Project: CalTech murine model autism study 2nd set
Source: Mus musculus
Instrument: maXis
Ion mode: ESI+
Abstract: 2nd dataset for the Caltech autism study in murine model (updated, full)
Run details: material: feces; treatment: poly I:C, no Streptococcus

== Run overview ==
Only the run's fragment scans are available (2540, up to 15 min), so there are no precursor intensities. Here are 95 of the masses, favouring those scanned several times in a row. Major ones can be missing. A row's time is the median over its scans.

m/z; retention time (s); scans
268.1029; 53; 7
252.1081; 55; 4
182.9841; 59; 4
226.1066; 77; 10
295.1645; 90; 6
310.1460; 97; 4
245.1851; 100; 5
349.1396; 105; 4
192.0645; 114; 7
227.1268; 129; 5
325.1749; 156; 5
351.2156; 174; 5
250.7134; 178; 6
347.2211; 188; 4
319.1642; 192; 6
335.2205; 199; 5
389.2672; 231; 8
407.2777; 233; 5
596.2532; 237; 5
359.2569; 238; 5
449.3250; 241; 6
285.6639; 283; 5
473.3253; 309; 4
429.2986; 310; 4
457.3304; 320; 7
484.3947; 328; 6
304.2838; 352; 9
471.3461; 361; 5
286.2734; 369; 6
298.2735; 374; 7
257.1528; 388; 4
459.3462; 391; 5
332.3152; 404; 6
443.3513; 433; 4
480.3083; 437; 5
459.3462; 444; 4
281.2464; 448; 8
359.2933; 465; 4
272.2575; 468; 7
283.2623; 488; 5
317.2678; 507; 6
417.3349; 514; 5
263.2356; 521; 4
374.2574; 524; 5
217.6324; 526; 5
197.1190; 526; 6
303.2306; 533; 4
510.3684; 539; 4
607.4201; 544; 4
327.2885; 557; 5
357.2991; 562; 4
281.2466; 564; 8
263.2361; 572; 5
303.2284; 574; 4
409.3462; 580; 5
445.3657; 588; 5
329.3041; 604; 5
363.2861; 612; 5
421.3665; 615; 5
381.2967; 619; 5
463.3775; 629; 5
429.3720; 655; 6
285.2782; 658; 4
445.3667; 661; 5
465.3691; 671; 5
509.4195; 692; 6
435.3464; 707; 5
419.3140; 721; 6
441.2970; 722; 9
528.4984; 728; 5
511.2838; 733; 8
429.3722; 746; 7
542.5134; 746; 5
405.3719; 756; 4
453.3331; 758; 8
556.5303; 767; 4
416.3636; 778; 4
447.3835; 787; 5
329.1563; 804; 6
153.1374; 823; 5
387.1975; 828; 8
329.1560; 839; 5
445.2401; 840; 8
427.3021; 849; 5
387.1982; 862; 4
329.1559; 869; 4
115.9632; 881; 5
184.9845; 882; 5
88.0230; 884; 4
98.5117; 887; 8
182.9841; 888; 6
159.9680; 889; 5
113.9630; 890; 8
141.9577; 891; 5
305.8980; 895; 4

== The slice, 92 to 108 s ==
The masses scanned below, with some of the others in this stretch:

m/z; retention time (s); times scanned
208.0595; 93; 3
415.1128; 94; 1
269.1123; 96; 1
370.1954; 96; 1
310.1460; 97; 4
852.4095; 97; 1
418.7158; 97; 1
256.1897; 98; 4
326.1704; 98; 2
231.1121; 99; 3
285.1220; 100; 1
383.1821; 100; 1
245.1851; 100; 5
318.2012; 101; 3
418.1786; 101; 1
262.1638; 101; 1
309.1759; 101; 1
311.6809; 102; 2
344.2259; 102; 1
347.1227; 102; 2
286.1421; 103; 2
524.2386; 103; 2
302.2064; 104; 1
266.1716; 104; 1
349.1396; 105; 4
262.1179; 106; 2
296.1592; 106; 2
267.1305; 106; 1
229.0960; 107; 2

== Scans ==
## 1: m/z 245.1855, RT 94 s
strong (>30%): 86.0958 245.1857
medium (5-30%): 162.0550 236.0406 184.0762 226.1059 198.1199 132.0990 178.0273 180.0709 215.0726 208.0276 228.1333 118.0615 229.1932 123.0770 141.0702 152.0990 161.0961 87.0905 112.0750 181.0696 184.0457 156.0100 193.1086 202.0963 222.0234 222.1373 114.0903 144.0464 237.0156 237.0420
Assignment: Likely formula C12H24N2O3 ([M+H]+, ion C12H25N2O3+). Confidence 0.86. Likely class: Carboxylic acids and derivatives.
Ranked candidates for C12H24N2O3 [M+H]+: Leucylleucine, CC(C)CC(N)C(=O)NC(CC(C)C)C(=O)O (10%); H-Leu-Ile-OH, CCC(C)C(NC(=O)C(N)CC(C)C)C(=O)O (5%); something else (85%)

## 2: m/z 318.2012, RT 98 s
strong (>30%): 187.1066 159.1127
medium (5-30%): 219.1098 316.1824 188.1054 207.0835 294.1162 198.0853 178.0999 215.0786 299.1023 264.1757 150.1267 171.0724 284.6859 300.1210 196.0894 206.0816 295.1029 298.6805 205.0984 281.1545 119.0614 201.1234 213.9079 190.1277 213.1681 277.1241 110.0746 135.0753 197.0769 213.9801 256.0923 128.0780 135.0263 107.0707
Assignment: Likely formula C14H27N3O5 ([M+H]+, ion C14H28N3O5+). A better scan would help confirm this. Confidence 0.89.

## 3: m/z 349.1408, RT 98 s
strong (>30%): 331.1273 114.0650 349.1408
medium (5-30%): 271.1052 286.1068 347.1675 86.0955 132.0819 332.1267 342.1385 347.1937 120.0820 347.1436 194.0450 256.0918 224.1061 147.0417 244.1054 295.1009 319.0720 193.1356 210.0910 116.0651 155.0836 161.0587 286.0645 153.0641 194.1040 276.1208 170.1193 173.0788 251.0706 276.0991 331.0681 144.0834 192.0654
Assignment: By mass alone: 114.0650 C4H8N3O+, 86.0955 C5H12N+. Commonly read as 86.0955 (leucine or isoleucine immonium), though other structures fit. Formula: undetermined. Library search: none.

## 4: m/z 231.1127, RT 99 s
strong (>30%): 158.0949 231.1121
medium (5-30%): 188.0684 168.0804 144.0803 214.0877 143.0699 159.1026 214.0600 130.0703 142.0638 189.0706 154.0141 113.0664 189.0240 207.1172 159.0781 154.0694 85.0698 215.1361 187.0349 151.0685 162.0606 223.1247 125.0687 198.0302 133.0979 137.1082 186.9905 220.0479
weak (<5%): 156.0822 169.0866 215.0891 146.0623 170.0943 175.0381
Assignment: Likely formula C13H14N2O2 ([M+H]+, ion C13H15N2O2+). Confidence 0.85.
Ranked candidates for C13H14N2O2 [M+H]+: Tetrahydroharman-3-carboxylic acid, CC1NC(C(=O)O)Cc2c1[nH]c1ccccc21 (27%); something else (73%)

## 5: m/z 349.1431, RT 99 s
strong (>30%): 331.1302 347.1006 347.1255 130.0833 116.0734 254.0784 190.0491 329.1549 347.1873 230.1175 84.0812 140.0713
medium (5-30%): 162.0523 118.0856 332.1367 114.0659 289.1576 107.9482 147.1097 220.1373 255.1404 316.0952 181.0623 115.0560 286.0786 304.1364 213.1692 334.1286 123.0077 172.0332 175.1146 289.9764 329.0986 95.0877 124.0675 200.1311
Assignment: By mass alone: 118.0856 C5H12NO2+, 114.0659 C4H8N3O+. Formula: undetermined. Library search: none.

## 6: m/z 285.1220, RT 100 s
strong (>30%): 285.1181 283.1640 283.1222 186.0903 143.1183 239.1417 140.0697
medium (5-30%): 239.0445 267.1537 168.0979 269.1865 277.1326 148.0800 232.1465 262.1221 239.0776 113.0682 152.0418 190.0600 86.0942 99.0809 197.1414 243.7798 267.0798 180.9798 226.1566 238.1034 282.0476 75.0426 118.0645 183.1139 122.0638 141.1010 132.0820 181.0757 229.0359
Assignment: By mass alone: 140.0697 C7H10NO2+, 118.0645 C8H8N+. Formula: undetermined. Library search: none.

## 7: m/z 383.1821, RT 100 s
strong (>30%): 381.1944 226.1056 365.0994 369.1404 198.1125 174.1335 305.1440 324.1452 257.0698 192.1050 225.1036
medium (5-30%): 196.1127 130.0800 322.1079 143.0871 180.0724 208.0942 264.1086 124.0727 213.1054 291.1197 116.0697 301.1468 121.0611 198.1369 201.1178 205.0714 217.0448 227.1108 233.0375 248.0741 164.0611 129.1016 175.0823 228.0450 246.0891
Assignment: By mass alone: 174.1335 C6H16N5O+, 129.1016 C6H13N2O+, 116.0697 C5H10NO2+. Formula: undetermined. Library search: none.

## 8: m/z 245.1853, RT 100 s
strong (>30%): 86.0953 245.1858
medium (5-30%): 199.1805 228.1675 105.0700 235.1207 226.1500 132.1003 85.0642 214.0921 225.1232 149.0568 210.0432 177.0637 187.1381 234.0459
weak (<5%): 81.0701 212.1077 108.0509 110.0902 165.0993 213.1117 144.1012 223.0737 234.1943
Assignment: Likely formula C12H24N2O3 ([M+H]+, ion C12H25N2O3+). Confidence 0.94. Likely class: Carboxylic acids and derivatives.
Ranked candidates for C12H24N2O3 [M+H]+: Leucylleucine, CC(C)CC(N)C(=O)NC(CC(C)C)C(=O)O (26%); H-Leu-Ile-OH, CCC(C)C(NC(=O)C(N)CC(C)C)C(=O)O (14%); H-Ile-Leu-OH, CCC(C)C(N)C(=O)NC(CC(C)C)C(=O)O (6%); something else (54%)

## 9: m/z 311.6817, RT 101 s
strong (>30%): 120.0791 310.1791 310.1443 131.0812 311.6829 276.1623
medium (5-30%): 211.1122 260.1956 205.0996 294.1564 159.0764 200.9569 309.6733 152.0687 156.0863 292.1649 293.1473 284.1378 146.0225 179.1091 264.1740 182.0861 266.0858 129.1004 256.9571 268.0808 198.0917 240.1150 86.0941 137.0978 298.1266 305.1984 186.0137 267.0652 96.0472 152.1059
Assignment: Formula: undetermined. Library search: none.

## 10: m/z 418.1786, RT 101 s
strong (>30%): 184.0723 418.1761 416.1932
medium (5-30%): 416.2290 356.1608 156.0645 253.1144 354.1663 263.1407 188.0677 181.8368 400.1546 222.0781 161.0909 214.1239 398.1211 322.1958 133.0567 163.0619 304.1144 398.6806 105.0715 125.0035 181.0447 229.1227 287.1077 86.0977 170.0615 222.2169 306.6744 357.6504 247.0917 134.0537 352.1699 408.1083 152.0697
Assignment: By mass alone: 161.0909 C6H13N2O3+, 156.0645 C7H10NO3+, 152.0697 C8H10NO2+. Formula: undetermined. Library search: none.

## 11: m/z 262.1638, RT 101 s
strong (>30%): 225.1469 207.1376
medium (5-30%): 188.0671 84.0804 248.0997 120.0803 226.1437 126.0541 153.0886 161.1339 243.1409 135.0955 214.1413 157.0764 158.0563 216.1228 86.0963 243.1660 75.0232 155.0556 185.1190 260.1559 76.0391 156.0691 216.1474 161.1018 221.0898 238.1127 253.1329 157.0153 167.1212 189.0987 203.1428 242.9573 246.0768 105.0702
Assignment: By mass alone: 120.0803 C8H10N+, 86.0963 C5H12N+, 84.0804 C5H10N+, 76.0391 C2H6NO2+. Commonly read as 120.0803 (phenylalanine immonium), 86.0963 (leucine or isoleucine immonium), 84.0804 (lysine or pipecolate immonium), though other structures fit. Formula: undetermined. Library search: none.

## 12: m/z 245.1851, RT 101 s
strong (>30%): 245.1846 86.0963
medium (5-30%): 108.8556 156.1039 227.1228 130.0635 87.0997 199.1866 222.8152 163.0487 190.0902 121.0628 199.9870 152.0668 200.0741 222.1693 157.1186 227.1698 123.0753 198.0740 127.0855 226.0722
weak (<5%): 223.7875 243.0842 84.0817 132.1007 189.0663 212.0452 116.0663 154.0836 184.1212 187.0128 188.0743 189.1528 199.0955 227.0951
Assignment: Tentatively Leucylleucine, CC(C)CC(N)C(=O)NC(CC(C)C)C(=O)O or a related isomer (C12H24N2O3, [M+H]+). Confidence 0.56. Likely class: Carboxylic acids and derivatives.
Ranked candidates for C12H24N2O3 [M+H]+: Leucylleucine, CC(C)CC(N)C(=O)NC(CC(C)C)C(=O)O (25%); H-Leu-Ile-OH, CCC(C)C(NC(=O)C(N)CC(C)C)C(=O)O (6%); 2-[[(2S)-2-amino-4-methylpentanoyl]amino]hexanoic acid, CCCCC(NC(=O)C(N)CC(C)C)C(=O)O (4%); something else (65%)

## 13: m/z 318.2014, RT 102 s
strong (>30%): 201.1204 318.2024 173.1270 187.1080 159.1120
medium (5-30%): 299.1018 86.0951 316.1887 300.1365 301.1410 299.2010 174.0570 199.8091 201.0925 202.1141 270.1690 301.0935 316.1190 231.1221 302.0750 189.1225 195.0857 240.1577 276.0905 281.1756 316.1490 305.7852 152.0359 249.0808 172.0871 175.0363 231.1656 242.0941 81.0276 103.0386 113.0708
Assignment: The ion is C14H28N3O5+. A better scan would help confirm this.

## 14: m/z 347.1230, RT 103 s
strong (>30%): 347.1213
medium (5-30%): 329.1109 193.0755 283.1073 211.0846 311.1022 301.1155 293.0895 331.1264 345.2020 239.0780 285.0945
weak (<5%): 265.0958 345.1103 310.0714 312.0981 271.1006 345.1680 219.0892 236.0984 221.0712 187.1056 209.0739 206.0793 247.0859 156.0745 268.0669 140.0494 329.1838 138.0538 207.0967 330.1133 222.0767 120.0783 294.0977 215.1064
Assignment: The ion is C17H19N2O6+. Confidence 0.99.
Ranked candidates for C17H18N2O6 [M+H]+: Nifedipine, COC(=O)C1=C(C)NC(C)=C(C(=O)OC)C1c1ccccc1[N+](=O)[O-] (10%); something else (90%)

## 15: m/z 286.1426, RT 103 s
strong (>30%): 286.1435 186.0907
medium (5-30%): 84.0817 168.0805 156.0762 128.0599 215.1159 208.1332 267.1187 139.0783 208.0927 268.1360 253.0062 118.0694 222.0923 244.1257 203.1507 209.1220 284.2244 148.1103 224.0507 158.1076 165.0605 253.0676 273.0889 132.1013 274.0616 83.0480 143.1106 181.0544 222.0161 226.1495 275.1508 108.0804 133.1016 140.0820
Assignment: Tentative composition C17H20NO3+.

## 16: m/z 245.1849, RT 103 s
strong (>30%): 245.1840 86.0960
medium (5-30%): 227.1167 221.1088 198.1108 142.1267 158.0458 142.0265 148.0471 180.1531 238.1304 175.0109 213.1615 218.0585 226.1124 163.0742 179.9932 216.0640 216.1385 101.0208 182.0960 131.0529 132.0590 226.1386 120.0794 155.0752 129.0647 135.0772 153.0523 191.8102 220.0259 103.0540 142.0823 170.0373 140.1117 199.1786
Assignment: Tentative composition C12H25N2O3+.

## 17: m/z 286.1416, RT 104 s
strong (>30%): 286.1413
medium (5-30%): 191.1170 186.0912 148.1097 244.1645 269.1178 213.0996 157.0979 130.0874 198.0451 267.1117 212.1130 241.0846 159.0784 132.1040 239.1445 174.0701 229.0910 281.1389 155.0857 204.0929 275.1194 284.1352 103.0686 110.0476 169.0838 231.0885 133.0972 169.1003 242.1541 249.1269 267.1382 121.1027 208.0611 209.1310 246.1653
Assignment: Mass differences fit C5H7NO3 to 157.0979. Tentative composition C17H20NO3+. A better scan would help confirm this.

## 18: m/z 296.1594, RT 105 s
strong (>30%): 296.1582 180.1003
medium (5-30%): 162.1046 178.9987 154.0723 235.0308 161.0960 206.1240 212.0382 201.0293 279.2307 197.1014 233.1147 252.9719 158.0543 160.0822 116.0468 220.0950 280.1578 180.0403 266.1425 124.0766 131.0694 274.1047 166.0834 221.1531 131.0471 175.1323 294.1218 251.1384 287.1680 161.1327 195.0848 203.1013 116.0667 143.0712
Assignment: Mass differences fit CH3NO to 251.1384. By mass alone: 131.0694 C6H11O3+. Formula: undetermined. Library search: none.

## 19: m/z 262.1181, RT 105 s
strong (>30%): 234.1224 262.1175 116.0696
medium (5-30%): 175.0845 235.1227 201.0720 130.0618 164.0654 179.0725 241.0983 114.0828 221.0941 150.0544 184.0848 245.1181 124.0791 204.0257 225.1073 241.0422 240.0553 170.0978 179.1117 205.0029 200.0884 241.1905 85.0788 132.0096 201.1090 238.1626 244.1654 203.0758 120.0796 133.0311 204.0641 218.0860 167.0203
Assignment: Mass differences fit CO to 234.1224. Likely formula C13H15N3O3 ([M+H]+, ion C13H16N3O3+).

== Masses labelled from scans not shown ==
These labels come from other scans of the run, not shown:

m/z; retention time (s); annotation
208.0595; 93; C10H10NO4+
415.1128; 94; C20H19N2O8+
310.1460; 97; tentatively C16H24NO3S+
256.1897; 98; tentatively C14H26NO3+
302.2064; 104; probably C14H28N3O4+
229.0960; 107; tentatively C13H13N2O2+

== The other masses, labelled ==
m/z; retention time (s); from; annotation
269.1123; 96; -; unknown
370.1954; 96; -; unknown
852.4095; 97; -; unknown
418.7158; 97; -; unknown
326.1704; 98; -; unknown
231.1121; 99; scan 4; probably C13H14N2O2 [M+H]+
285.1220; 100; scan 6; unknown
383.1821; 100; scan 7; unknown
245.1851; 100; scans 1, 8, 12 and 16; tentatively Leucylleucine or an isomer, C12H24N2O3 [M+H]+
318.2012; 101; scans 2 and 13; probably C14H27N3O5 [M+H]+
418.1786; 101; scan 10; unknown
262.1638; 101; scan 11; unknown
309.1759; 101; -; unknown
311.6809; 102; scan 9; unknown
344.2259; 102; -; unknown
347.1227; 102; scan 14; C17H19N2O6+
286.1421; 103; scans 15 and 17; tentatively C17H20NO3+
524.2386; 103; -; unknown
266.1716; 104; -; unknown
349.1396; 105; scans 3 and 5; unknown
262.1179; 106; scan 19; probably C13H15N3O3 [M+H]+
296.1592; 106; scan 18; unknown
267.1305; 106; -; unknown